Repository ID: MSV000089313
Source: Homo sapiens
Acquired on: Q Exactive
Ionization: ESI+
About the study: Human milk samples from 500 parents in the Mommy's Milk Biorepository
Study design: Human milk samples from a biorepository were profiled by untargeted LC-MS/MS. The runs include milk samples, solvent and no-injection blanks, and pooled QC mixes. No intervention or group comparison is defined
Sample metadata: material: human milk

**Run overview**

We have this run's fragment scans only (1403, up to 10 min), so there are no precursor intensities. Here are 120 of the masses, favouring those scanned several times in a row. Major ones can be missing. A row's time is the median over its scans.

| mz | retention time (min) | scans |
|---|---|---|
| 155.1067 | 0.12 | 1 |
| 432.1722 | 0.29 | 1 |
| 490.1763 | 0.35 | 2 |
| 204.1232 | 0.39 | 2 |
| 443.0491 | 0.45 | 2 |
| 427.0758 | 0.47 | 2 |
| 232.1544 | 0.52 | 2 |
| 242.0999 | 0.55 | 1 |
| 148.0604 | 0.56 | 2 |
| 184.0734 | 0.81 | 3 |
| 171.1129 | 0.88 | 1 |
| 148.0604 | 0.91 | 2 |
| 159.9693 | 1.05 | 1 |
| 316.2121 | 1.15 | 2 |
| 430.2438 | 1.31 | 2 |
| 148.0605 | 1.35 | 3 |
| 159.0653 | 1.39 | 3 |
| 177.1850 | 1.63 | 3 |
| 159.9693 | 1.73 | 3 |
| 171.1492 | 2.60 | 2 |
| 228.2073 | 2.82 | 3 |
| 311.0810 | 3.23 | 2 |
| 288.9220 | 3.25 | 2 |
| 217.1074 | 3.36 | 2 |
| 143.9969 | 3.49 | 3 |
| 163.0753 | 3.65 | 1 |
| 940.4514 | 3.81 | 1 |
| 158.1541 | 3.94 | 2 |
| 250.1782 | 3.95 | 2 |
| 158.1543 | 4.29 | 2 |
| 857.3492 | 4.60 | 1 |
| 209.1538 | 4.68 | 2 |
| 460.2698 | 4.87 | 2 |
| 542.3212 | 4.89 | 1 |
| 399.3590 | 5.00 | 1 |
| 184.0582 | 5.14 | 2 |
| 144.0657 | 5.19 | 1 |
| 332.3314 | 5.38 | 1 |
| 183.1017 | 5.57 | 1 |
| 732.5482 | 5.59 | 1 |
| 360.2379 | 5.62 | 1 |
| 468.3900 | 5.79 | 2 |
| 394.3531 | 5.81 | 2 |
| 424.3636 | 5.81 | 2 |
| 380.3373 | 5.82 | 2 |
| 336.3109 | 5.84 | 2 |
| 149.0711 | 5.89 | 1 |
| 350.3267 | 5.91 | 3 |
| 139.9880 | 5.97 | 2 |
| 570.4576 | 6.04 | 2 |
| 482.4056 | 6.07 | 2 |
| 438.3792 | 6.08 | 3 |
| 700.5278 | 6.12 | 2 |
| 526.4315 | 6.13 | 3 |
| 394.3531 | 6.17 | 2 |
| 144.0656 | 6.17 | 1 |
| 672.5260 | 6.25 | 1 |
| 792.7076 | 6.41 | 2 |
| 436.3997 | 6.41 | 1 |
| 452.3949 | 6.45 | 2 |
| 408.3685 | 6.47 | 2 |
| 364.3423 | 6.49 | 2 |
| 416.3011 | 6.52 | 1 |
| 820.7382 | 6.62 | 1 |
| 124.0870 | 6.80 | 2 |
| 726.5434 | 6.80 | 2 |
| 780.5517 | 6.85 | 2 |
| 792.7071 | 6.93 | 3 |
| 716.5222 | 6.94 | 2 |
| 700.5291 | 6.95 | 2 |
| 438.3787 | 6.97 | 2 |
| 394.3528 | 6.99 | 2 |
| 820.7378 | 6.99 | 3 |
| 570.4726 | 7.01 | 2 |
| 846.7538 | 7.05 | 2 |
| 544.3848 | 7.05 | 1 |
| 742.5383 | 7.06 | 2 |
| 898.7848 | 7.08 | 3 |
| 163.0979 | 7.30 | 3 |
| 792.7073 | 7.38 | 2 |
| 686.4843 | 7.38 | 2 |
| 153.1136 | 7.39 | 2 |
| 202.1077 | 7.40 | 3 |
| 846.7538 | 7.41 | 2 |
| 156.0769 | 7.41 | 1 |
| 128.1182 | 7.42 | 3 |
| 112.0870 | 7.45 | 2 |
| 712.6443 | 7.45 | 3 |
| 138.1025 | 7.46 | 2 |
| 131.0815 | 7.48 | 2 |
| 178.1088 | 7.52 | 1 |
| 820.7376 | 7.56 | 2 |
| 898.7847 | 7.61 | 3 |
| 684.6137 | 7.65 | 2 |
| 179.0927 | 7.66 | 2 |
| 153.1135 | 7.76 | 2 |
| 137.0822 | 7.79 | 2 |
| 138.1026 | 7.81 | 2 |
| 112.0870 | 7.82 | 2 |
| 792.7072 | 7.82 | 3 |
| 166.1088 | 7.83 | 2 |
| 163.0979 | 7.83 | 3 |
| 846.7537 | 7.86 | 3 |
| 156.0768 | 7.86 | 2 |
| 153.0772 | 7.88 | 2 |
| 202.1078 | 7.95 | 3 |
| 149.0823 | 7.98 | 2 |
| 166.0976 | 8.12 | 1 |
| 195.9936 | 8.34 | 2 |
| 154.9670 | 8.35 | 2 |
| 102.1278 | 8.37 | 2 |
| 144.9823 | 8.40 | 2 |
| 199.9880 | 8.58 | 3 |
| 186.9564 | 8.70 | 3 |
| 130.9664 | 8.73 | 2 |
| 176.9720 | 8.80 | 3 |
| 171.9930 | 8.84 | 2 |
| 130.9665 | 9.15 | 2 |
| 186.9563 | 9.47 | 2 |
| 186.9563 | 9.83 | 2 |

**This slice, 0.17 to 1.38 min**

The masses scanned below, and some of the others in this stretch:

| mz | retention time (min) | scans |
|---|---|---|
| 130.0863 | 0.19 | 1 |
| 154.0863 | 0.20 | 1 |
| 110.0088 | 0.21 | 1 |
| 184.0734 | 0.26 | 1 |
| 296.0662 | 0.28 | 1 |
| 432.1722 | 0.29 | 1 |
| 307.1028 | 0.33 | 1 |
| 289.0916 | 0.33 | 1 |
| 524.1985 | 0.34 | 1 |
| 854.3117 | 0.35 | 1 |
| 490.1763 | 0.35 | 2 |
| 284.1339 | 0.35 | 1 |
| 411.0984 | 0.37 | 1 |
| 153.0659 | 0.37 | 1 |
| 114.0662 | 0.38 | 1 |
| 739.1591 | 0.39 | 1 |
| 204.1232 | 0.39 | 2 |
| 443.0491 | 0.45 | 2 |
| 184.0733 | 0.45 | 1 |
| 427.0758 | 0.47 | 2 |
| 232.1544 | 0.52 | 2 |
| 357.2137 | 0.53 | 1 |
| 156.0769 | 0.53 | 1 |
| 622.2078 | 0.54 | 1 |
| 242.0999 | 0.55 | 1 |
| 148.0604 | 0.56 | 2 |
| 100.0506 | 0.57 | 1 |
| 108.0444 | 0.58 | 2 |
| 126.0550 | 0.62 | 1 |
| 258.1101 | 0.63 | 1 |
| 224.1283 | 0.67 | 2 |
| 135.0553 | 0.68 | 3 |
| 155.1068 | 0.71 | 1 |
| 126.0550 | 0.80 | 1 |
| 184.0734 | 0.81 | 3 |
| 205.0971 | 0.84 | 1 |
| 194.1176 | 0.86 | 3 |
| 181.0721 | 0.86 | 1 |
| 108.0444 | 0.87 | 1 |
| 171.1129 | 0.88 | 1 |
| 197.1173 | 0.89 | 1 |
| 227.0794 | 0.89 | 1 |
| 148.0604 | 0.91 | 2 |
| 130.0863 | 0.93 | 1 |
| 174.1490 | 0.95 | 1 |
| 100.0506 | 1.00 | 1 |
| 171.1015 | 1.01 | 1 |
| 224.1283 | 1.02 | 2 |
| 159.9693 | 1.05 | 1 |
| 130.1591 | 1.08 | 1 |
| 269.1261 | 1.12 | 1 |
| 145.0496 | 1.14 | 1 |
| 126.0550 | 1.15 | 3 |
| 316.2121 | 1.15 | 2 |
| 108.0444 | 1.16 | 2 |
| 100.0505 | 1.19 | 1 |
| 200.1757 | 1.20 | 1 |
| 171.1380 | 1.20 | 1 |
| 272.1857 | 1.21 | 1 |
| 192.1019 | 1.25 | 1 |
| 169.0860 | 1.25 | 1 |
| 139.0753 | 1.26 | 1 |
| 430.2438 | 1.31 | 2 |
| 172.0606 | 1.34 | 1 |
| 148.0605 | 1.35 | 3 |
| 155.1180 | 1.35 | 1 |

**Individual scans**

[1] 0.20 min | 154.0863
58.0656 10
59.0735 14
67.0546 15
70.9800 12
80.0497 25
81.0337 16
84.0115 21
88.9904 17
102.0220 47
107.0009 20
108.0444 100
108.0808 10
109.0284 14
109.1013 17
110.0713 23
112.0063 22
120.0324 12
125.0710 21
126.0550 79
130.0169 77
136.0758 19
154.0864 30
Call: Composition C8H12NO2+; not identified further. Confidence 0.97.
Annotated peaks:
58.0656: C3H8N+ (C5H4O2 lost)
67.0546: C5H7+ (C3H5NO2 lost)
80.0497: C5H6N+ (C3H6O2 lost)
81.0337: C5H5O+ (C3H7NO lost)
108.0444: C6H6NO+ (C2H6O lost)
108.0808: C7H10N+ (CH2O2 lost)
109.0284: C6H5O2+ (C2H7N lost)
126.0550: C6H8NO2+ (C2H4 lost)
136.0758: C8H10NO+ (H2O lost)
154.0864: C8H12NO2+ precursor

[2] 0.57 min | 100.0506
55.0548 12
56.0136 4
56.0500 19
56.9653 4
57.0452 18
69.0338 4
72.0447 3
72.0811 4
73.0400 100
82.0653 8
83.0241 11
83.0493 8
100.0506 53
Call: Ion C3H6N3O+, likely [M+H]+ of C3H5N3O; structure open. Confidence 0.98.
Annotated peaks:
56.0136: C2H2NO+ (CH4N2 lost)
57.0452: C2H5N2+ (HNCO lost)
73.0400: C2H5N2O+ (HCN lost)
83.0241: C3H3N2O+ (NH3 lost)
100.0506: C3H6N3O+ precursor
Candidates for C3H5N3O [M+H]+, with the chance of each:
0.13 cyanomethylurea, N#CCNC(N)=O
0.07 5-amino-1H-imidazol-4-ol, Nc1[nH]cnc1O
0.06 N=C1OC(=N)C1N (in silico)
0.05 4-amino-1,3-dihydroimidazol-2-one, Nc1c[nH]c(=O)[nH]1
0.05 2,5-dihydro-1H-1,3,5-triazin-6-one, O=C1NC=NCN1
0.64 none of these

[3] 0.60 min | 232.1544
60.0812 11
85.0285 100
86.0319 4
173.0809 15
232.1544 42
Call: C11H21NO4, seen as [M+H]+: CAR 4:0. The spectrum gives chain length, not branching or attachment site.
Annotated peaks:
60.0812: C3H10N+ (C8H12O4 lost)
85.0285: C4H5O2+ (C7H17NO2 lost)
173.0809: C8H13O4+ (C3H9N lost)
232.1544: C11H22NO4+ precursor

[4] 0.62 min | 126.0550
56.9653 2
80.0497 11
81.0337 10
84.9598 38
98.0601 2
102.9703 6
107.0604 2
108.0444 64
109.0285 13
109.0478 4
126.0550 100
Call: Ion C6H8NO2+, likely [M+H]+ of C6H7NO2; structure open. Confidence 0.96.
Annotated peaks:
80.0497: C5H6N+ (CH2O2 lost)
81.0337: C5H5O+ (CH3NO lost)
108.0444: C6H6NO+ (H2O lost)
109.0285: C6H5O2+ (NH3 lost)
126.0550: C6H8NO2+ precursor
Candidates for C6H7NO2 [M+H]+, with the chance of each:
0.11 4-aminobenzene-1,3-diol, Nc1ccc(O)cc1O
0.11 4-Aminocatechol, Nc1ccc(O)c(O)c1
0.07 3-aminobenzene-1,2-diol, Nc1cccc(O)c1O
0.05 2-aminobenzene-1,3-diol, Nc1c(O)cccc1O
0.04 aminohydroquinone, Nc1cc(O)ccc1O
0.62 none of these

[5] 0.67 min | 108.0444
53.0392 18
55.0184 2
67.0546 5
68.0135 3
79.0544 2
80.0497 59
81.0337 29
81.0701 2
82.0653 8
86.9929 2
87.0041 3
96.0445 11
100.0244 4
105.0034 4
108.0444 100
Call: Composition C6H6NO+; not identified further. Confidence 0.99.
Annotated peaks:
53.0392: C4H5+ (C2HNO lost)
68.0135: C3H2NO+ (C3H4 lost)
80.0497: C5H6N+ (CO lost)
81.0337: C5H5O+ (HCN lost)
108.0444: C6H6NO+ precursor
Candidates, with the chance of each:
0.18 3-amino-4-hydroxycyclohexa-2,5-dien-1-one, NC1=CC(=O)C=CC1O as [M+H-H2O]+
0.05 Pyridine-3-carbaldehyde, O=Cc1cccnc1 as [M+H]+
0.77 none of these

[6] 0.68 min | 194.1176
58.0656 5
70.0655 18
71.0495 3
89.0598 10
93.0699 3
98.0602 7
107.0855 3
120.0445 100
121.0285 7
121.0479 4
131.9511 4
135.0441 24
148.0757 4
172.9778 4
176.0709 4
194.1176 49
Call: Composition C11H16NO2+; not identified further. Confidence 1.00.
Annotated peaks:
58.0656: C3H8N+ (C8H8O2 lost)
70.0655: C4H8N+ (C7H8O2 lost)
98.0602: C5H8NO+ (C6H8O lost)
120.0445: C7H6NO+ (C4H10O lost)
121.0285: C7H5O2+ (C4H11N lost)
135.0441: C8H7O2+ (C3H9N lost)
194.1176: C11H16NO2+ precursor
Candidates for C11H15NO2 [M+H]+, with the chance of each:
0.36 Butyl anthranilate, CCCCOC(=O)c1ccccc1N
0.08 Isobutyl anthranilate, CC(C)COC(=O)c1ccccc1N
0.56 none of these

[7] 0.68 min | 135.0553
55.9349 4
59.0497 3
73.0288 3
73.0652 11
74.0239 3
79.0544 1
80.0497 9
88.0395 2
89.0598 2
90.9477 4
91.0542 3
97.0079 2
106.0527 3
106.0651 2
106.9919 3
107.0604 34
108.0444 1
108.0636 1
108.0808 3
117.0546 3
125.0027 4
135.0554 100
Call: Composition C7H7N2O+; not identified further. Confidence 0.94.
Annotated peaks:
79.0544: C6H7+ (CN2O lost)
80.0497: C5H6N+ (C2HNO lost)
107.0604: C6H7N2+ (CO lost)
108.0444: C6H6NO+ (HCN lost)
135.0554: C7H7N2O+ precursor

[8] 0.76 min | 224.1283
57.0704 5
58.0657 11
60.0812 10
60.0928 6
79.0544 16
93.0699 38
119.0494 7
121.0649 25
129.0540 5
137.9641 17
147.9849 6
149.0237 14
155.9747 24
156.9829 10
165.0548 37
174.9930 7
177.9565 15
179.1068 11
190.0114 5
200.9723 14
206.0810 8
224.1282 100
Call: Composition C12H18NO3+; not identified further. Confidence 1.00.
Annotated peaks:
57.0704: C4H9+ (C8H9NO3 lost)
58.0657: C3H8N+ (C9H10O3 lost)
60.0812: C3H10N+ (C9H8O3 lost)
79.0544: C6H7+ (C6H11NO3 lost)
93.0699: C7H9+ (C5H9NO3 lost)
119.0494: C8H7O+ (C4H11NO2 lost)
121.0649: C8H9O+ (C4H9NO2 lost)
129.0540: C6H9O3+ (C6H9N lost)
165.0548: C9H9O3+ (C3H9N lost)
179.1068: C11H15O2+ (CH3NO lost)
224.1282: C12H18NO3+ precursor

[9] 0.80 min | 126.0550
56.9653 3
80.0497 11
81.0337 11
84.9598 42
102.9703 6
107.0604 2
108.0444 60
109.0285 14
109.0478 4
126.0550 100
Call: Ion C6H8NO2+, likely [M+H]+ of C6H7NO2; structure open. Confidence 0.96.
Annotated peaks:
80.0497: C5H6N+ (CH2O2 lost)
81.0337: C5H5O+ (CH3NO lost)
108.0444: C6H6NO+ (H2O lost)
109.0285: C6H5O2+ (NH3 lost)
126.0550: C6H8NO2+ precursor
Candidates for C6H7NO2 [M+H]+, with the chance of each:
0.11 4-aminobenzene-1,3-diol, Nc1ccc(O)cc1O
0.11 4-Aminocatechol, Nc1ccc(O)c(O)c1
0.07 3-aminobenzene-1,2-diol, Nc1cccc(O)c1O
0.05 2-aminobenzene-1,3-diol, Nc1c(O)cccc1O
0.04 aminohydroquinone, Nc1cc(O)ccc1O
0.62 none of these

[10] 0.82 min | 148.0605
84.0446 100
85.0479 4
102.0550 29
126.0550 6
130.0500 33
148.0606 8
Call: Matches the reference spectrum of glutamic acid. Formula C5H9NO4, ion [M+H]+, structure NC(CCC(=O)O)C(=O)O.
Annotated peaks:
84.0446: C4H6NO+ (CH2O2 + H2O lost)
102.0550: C4H8NO2+ (CH2O2 lost)
130.0500: C5H8NO3+ (H2O lost)
148.0606: C5H10NO4+ precursor

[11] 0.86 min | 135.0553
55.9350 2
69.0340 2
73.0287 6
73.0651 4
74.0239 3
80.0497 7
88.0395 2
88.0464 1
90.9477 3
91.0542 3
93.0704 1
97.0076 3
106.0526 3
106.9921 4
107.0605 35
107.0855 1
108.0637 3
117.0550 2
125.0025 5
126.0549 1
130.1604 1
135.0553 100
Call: Composition C7H7N2O+; not identified further. Confidence 1.00.
Annotated peaks:
69.0340: C4H5O+ (C3H2N2 lost)
80.0497: C5H6N+ (C2HNO lost)
107.0605: C6H7N2+ (CO lost)
135.0553: C7H7N2O+ precursor

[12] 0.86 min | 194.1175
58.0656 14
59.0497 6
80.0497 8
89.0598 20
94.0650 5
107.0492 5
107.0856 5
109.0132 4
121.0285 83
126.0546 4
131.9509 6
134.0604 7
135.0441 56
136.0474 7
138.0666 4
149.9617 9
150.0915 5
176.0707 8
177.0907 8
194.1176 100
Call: Best ion formula, uncertain: C11H16NO2+. Confidence 0.64.
Annotated peaks:
58.0656: C3H8N+ (C8H8O2 lost)
59.0497: C3H7O+ (C8H9NO lost)
80.0497: C5H6N+ (C6H10O2 lost)
94.0650: C6H8N+ (C5H8O2 lost)
107.0492: C7H7O+ (C4H9NO lost)
107.0856: C8H11+ (C3H5NO2 lost)
121.0285: C7H5O2+ (C4H11N lost)
126.0546: C6H8NO2+ (C5H8 lost)
134.0604: C8H8NO+ (C3H8O lost)
135.0441: C8H7O2+ (C3H9N lost)
150.0915: C9H12NO+ (C2H4O lost)
177.0907: C11H13O2+ (NH3 lost)
194.1176: C11H16NO2+ precursor
Candidates for C11H15NO2 [M+H]+, with the chance of each:
0.07 3-(dimethylamino)-1-(4-hydroxyphenyl)propan-1-one, CN(C)CCC(=O)c1ccc(O)cc1
0.05 3,4-Methylenedioxy-N-methylamphetamine (MDMA), CNC(C)Cc1ccc2c(c1)OCO2
0.88 none of these

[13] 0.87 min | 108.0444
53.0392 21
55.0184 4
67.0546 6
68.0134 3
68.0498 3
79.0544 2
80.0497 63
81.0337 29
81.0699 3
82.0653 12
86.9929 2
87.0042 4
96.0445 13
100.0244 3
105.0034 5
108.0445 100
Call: Composition C6H6NO+; not identified further. Confidence 0.99.
Annotated peaks:
53.0392: C4H5+ (C2HNO lost)
55.0184: C3H3O+ (C3H3N lost)
68.0134: C3H2NO+ (C3H4 lost)
80.0497: C5H6N+ (CO lost)
81.0337: C5H5O+ (HCN lost)
108.0445: C6H6NO+ precursor
Candidates, with the chance of each:
0.18 3-amino-4-hydroxycyclohexa-2,5-dien-1-one, NC1=CC(=O)C=CC1O as [M+H-H2O]+
0.05 Pyridine-3-carbaldehyde, O=Cc1cccnc1 as [M+H]+
0.77 none of these

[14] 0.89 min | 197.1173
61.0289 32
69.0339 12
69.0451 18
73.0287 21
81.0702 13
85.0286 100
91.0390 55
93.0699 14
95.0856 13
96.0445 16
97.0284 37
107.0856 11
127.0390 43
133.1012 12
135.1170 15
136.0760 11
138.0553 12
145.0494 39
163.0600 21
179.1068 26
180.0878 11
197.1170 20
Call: Precursor ion composition C11H17O3+; no structure assigned.
Annotated peaks:
61.0289: C2H5O2+ (C9H12O lost)
69.0339: C4H5O+ (C7H12O2 lost)
73.0287: C3H5O2+ (C8H12O lost)
81.0702: C6H9+ (C5H8O3 lost)
85.0286: C4H5O2+ (C7H12O lost)
91.0390: C3H7O3+ (C8H10 lost)
93.0699: C7H9+ (C4H8O3 lost)
95.0856: C7H11+ (C4H6O3 lost)
97.0284: C5H5O2+ (C6H12O lost)
107.0856: C8H11+ (C3H6O3 lost)
127.0390: C6H7O3+ (C5H10 lost)
133.1012: C10H13+ (CH2O2 + H2O lost)
135.1170: C10H15+ (CH2O3 lost)
179.1068: C11H15O2+ (H2O lost)
197.1170: C11H17O3+ precursor

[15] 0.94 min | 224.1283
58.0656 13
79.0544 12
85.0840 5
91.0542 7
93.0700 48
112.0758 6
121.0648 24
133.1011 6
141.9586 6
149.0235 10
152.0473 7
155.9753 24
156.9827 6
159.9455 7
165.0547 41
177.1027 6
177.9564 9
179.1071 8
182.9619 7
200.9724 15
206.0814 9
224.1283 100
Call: Composition C12H18NO3+; not identified further. Confidence 1.00.
Annotated peaks:
58.0656: C3H8N+ (C9H10O3 lost)
79.0544: C6H7+ (C6H11NO3 lost)
91.0542: C7H7+ (C5H11NO3 lost)
93.0700: C7H9+ (C5H9NO3 lost)
112.0758: C6H10NO+ (C6H8O2 lost)
121.0648: C8H9O+ (C4H9NO2 lost)
133.1011: C10H13+ (C2H5NO3 lost)
152.0473: C8H8O3+•
165.0547: C9H9O3+ (C3H9N lost)
179.1071: C11H15O2+ (CH3NO lost)
224.1283: C12H18NO3+ precursor

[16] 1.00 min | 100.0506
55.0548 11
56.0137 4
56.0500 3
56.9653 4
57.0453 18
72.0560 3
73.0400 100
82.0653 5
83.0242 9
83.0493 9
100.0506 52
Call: Ion C3H6N3O+, likely [M+H]+ of C3H5N3O; structure open. Confidence 0.98.
Annotated peaks:
57.0453: C2H5N2+ (HNCO lost)
73.0400: C2H5N2O+ (HCN lost)
83.0242: C3H3N2O+ (NH3 lost)
100.0506: C3H6N3O+ precursor
Candidates for C3H5N3O [M+H]+, with the chance of each:
0.13 cyanomethylurea, N#CCNC(N)=O
0.07 5-amino-1H-imidazol-4-ol, Nc1[nH]cnc1O
0.06 N=C1OC(=N)C1N (in silico)
0.05 4-amino-1,3-dihydroimidazol-2-one, Nc1c[nH]c(=O)[nH]1
0.05 2,5-dihydro-1H-1,3,5-triazin-6-one, O=C1NC=NCN1
0.64 none of these

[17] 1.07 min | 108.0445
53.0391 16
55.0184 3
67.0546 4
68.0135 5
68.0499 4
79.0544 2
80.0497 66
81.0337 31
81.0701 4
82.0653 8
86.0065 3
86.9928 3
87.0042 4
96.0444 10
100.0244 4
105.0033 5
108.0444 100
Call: Composition C6H6NO+; not identified further. Confidence 0.99.
Annotated peaks:
53.0391: C4H5+ (C2HNO lost)
55.0184: C3H3O+ (C3H3N lost)
68.0135: C3H2NO+ (C3H4 lost)
80.0497: C5H6N+ (CO lost)
81.0337: C5H5O+ (HCN lost)
108.0444: C6H6NO+ precursor
Candidates, with the chance of each:
0.18 3-amino-4-hydroxycyclohexa-2,5-dien-1-one, NC1=CC(=O)C=CC1O as [M+H-H2O]+
0.05 Pyridine-3-carbaldehyde, O=Cc1cccnc1 as [M+H]+
0.77 none of these

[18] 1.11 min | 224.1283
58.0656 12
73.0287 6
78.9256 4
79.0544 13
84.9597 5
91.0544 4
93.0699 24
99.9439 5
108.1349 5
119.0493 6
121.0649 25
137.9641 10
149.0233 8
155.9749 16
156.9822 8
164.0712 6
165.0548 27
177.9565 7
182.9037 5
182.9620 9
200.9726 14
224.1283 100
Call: Composition C12H18NO3+; not identified further. Confidence 1.00.
Annotated peaks:
58.0656: C3H8N+ (C9H10O3 lost)
73.0287: C3H5O2+ (C9H13NO lost)
79.0544: C6H7+ (C6H11NO3 lost)
91.0544: C7H7+ (C5H11NO3 lost)
93.0699: C7H9+ (C5H9NO3 lost)
119.0493: C8H7O+ (C4H11NO2 lost)
121.0649: C8H9O+ (C4H9NO2 lost)
164.0712: C9H10NO2+ (C3H8O lost)
165.0548: C9H9O3+ (C3H9N lost)
224.1283: C12H18NO3+ precursor

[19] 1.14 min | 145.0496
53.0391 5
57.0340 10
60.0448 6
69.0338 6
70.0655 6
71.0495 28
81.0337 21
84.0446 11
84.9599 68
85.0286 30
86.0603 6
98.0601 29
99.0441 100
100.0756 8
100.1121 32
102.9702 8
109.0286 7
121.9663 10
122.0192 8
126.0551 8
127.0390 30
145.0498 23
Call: Composition C6H9O4+; not identified further. Confidence 1.00.
Annotated peaks:
53.0391: C4H5+ (C2H4O4 lost)
57.0340: C3H5O+ (C3H4O3 lost)
69.0338: C4H5O+ (C2H4O3 lost)
71.0495: C4H7O+ (C2H2O3 lost)
81.0337: C5H5O+ (CH2O2 + H2O lost)
85.0286: C4H5O2+ (C2H4O2 lost)
99.0441: C5H7O2+ (CH2O2 lost)
109.0286: C6H5O2+ (2 H2O lost)
127.0390: C6H7O3+ (H2O lost)
145.0498: C6H9O4+ precursor

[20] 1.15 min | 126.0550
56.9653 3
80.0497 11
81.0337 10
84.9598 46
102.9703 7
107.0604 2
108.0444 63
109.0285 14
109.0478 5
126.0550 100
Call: Ion C6H8NO2+, likely [M+H]+ of C6H7NO2; structure open. Confidence 0.96.
Annotated peaks:
80.0497: C5H6N+ (CH2O2 lost)
81.0337: C5H5O+ (CH3NO lost)
108.0444: C6H6NO+ (H2O lost)
109.0285: C6H5O2+ (NH3 lost)
126.0550: C6H8NO2+ precursor
Candidates for C6H7NO2 [M+H]+, with the chance of each:
0.11 4-aminobenzene-1,3-diol, Nc1ccc(O)cc1O
0.11 4-Aminocatechol, Nc1ccc(O)c(O)c1
0.07 3-aminobenzene-1,2-diol, Nc1cccc(O)c1O
0.05 2-aminobenzene-1,3-diol, Nc1c(O)cccc1O
0.04 aminohydroquinone, Nc1cc(O)ccc1O
0.62 none of these

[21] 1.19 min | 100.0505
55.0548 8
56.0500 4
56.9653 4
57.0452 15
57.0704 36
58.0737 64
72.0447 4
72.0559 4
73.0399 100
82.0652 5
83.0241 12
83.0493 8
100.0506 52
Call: Ion C3H6N3O+, likely [M+H]+ of C3H5N3O; structure open. Confidence 0.94.
Annotated peaks:
57.0452: C2H5N2+ (HNCO lost)
73.0399: C2H5N2O+ (HCN lost)
83.0241: C3H3N2O+ (NH3 lost)
100.0506: C3H6N3O+ precursor
Candidates for C3H5N3O [M+H]+, with the chance of each:
0.15 cyanomethylurea, N#CCNC(N)=O
0.10 5-amino-1H-imidazol-4-ol, Nc1[nH]cnc1O
0.05 4-amino-1,3-dihydroimidazol-2-one, Nc1c[nH]c(=O)[nH]1
0.04 2-amino-2-cyanoacetamide, N#CC(N)C(N)=O
0.04 N=C1OC(=N)C1N (in silico)
0.62 none of these

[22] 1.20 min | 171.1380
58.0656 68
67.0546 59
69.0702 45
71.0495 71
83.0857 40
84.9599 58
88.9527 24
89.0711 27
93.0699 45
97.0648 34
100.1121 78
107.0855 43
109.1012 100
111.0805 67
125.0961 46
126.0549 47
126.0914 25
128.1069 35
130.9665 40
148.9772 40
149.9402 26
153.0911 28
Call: Ion C10H19O2+, likely [M+H]+ of C10H18O2; structure open. Confidence 0.97.
Annotated peaks:
67.0546: C5H7+ (C5H12O2 lost)
69.0702: C5H9+ (C5H10O2 lost)
71.0495: C4H7O+ (C6H12O lost)
83.0857: C6H11+ (C4H8O2 lost)
93.0699: C7H9+
97.0648: C6H9O+ (C4H10O lost)
107.0855: C8H11+
109.1012: C8H13+ (C2H6O2 lost)
111.0805: C7H11O+ (C3H8O lost)
125.0961: C8H13O+ (C2H6O lost)

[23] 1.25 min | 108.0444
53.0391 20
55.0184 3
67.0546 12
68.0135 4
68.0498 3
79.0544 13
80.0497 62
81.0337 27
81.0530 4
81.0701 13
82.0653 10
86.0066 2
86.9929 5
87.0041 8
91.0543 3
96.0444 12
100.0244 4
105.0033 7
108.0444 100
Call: Composition C6H6NO+; not identified further. Confidence 0.99.
Annotated peaks:
53.0391: C4H5+ (C2HNO lost)
55.0184: C3H3O+ (C3H3N lost)
68.0135: C3H2NO+ (C3H4 lost)
80.0497: C5H6N+ (CO lost)
81.0337: C5H5O+ (HCN lost)
108.0444: C6H6NO+ precursor
Candidates, with the chance of each:
0.09 3-amino-4-hydroxycyclohexa-2,5-dien-1-one, NC1=CC(=O)C=CC1O as [M+H-H2O]+
0.05 Pyridine-3-carbaldehyde, O=Cc1cccnc1 as [M+H]+
0.86 none of these

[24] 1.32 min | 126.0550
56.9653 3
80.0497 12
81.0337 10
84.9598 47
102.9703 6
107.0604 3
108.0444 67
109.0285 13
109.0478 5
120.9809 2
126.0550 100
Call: Ion C6H8NO2+, likely [M+H]+ of C6H7NO2; structure open. Confidence 0.96. Likely class: Phenols.
Annotated peaks:
80.0497: C5H6N+ (CH2O2 lost)
81.0337: C5H5O+ (CH3NO lost)
108.0444: C6H6NO+ (H2O lost)
109.0285: C6H5O2+ (NH3 lost)
126.0550: C6H8NO2+ precursor
Candidates for C6H7NO2 [M+H]+, with the chance of each:
0.11 4-aminobenzene-1,3-diol, Nc1ccc(O)cc1O
0.11 4-Aminocatechol, Nc1ccc(O)c(O)c1
0.07 3-aminobenzene-1,2-diol, Nc1cccc(O)c1O
0.05 2-aminobenzene-1,3-diol, Nc1c(O)cccc1O
0.04 aminohydroquinone, Nc1cc(O)ccc1O
0.62 none of these

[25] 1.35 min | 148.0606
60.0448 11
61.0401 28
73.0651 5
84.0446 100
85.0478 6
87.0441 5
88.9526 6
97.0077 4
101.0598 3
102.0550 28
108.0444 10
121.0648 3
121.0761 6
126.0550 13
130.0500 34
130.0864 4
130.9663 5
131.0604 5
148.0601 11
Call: [M+H]+ of C5H9NO4: glutamic acid, NC(CCC(=O)O)C(=O)O. Confidence 0.92.
Annotated peaks:
60.0448: C2H6NO+ (C3H4O3 lost)
73.0651: C4H9O+ (CHNO3 lost)
84.0446: C4H6NO+ (CH2O2 + H2O lost)
87.0441: C4H7O2+ (CH3NO2 lost)
102.0550: C4H8NO2+ (CH2O2 lost)
130.0500: C5H8NO3+ (H2O lost)
148.0601: C5H10NO4+ precursor
Candidates for C5H9NO4 [M+H]+, with the chance of each:
0.92 glutamic acid, NC(CCC(=O)O)C(=O)O
0.08 none of these

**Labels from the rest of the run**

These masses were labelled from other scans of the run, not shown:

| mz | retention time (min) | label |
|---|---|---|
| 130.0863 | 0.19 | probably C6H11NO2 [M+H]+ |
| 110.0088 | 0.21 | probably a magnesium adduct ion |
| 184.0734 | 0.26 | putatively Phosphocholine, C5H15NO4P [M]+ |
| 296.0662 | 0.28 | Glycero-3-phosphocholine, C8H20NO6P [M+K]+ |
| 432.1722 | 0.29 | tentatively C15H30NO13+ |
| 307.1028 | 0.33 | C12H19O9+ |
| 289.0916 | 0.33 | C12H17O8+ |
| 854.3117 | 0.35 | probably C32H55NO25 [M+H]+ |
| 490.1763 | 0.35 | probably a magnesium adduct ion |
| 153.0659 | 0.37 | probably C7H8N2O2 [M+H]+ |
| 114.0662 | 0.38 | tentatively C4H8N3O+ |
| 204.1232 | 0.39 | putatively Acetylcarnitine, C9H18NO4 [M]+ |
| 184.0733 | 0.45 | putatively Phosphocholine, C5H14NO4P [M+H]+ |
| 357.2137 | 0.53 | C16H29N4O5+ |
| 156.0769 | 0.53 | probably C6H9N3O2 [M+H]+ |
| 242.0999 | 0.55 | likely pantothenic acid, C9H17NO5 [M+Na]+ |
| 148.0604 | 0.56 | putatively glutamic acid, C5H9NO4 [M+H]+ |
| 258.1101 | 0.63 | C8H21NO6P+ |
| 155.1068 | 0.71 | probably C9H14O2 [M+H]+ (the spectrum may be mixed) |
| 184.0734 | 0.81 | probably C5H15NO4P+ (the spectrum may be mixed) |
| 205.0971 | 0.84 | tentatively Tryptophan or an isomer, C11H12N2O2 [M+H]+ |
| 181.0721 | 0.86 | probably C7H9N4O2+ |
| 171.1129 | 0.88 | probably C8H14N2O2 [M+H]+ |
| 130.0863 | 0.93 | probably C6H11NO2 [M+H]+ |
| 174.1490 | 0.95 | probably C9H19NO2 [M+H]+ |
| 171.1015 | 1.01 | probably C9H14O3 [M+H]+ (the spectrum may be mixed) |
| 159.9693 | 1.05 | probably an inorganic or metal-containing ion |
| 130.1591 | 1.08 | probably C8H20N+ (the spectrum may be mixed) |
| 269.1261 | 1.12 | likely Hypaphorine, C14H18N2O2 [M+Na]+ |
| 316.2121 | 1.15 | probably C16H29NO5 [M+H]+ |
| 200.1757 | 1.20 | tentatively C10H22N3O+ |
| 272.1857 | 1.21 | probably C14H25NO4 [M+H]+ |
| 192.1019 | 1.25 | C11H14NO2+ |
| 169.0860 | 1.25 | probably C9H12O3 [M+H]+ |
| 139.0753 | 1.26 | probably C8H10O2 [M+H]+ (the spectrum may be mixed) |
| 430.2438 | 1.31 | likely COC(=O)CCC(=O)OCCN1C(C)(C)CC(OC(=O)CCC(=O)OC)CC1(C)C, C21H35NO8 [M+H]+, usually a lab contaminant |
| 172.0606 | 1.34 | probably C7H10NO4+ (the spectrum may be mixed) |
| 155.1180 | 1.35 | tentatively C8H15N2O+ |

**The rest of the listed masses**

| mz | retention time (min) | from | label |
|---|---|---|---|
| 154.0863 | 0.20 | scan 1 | C8H12NO2+ |
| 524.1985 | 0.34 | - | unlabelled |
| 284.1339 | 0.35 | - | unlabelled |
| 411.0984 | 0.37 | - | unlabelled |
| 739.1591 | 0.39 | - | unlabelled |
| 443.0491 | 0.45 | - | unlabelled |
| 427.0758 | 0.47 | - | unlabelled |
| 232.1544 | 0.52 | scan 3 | putatively CAR 4:0, C11H21NO4 [M+H]+ |
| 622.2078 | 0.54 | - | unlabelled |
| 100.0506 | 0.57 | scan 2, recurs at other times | probably C3H5N3O [M+H]+ (perhaps background, or a peak's tail) |
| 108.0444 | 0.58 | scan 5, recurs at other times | C6H6NO+ (perhaps background, or a peak's tail) |
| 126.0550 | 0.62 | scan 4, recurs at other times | probably C6H7NO2 [M+H]+ (perhaps background, or a peak's tail) |
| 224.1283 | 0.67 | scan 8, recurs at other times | C12H18NO3+ (perhaps background, or a peak's tail) |
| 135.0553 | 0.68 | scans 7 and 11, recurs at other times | C7H7N2O+ (perhaps background, or a peak's tail) |
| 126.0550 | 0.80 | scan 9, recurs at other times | probably C6H7NO2 [M+H]+ (perhaps background, or a peak's tail) |
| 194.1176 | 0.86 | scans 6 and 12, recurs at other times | C11H16NO2+ (perhaps background, or a peak's tail) |
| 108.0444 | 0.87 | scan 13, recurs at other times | C6H6NO+ (perhaps background, or a peak's tail) |
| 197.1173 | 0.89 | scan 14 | C11H17O3+ |
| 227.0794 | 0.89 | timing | probably [M+Na]+ of the molecule that gives 205.0971 (tentatively Tryptophan or an isomer) |
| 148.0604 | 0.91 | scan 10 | putatively glutamic acid, C5H9NO4 [M+H]+ |
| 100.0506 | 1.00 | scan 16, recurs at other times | probably C3H5N3O [M+H]+ (perhaps background, or a peak's tail) |
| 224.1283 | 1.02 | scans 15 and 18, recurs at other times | C12H18NO3+ (perhaps background, or a peak's tail) |
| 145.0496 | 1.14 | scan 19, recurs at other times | C6H9O4+ (perhaps background, or a peak's tail) |
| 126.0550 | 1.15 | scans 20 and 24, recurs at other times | probably C6H7NO2 [M+H]+ (perhaps background, or a peak's tail) |
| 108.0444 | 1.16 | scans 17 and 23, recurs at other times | C6H6NO+ (perhaps background, or a peak's tail) |
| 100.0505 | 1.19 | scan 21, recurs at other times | probably C3H5N3O [M+H]+ (perhaps background, or a peak's tail) |
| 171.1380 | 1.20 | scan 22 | probably C10H18O2 [M+H]+ |
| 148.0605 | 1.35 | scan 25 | glutamic acid, C5H9NO4 [M+H]+ |

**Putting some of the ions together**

- At 0.84 min, 2 masses probably come from one molecule, tentatively Tryptophan or an isomer (C11H12N2O2): 205.0971 [M+H]+ and 227.0794 [M+Na]+.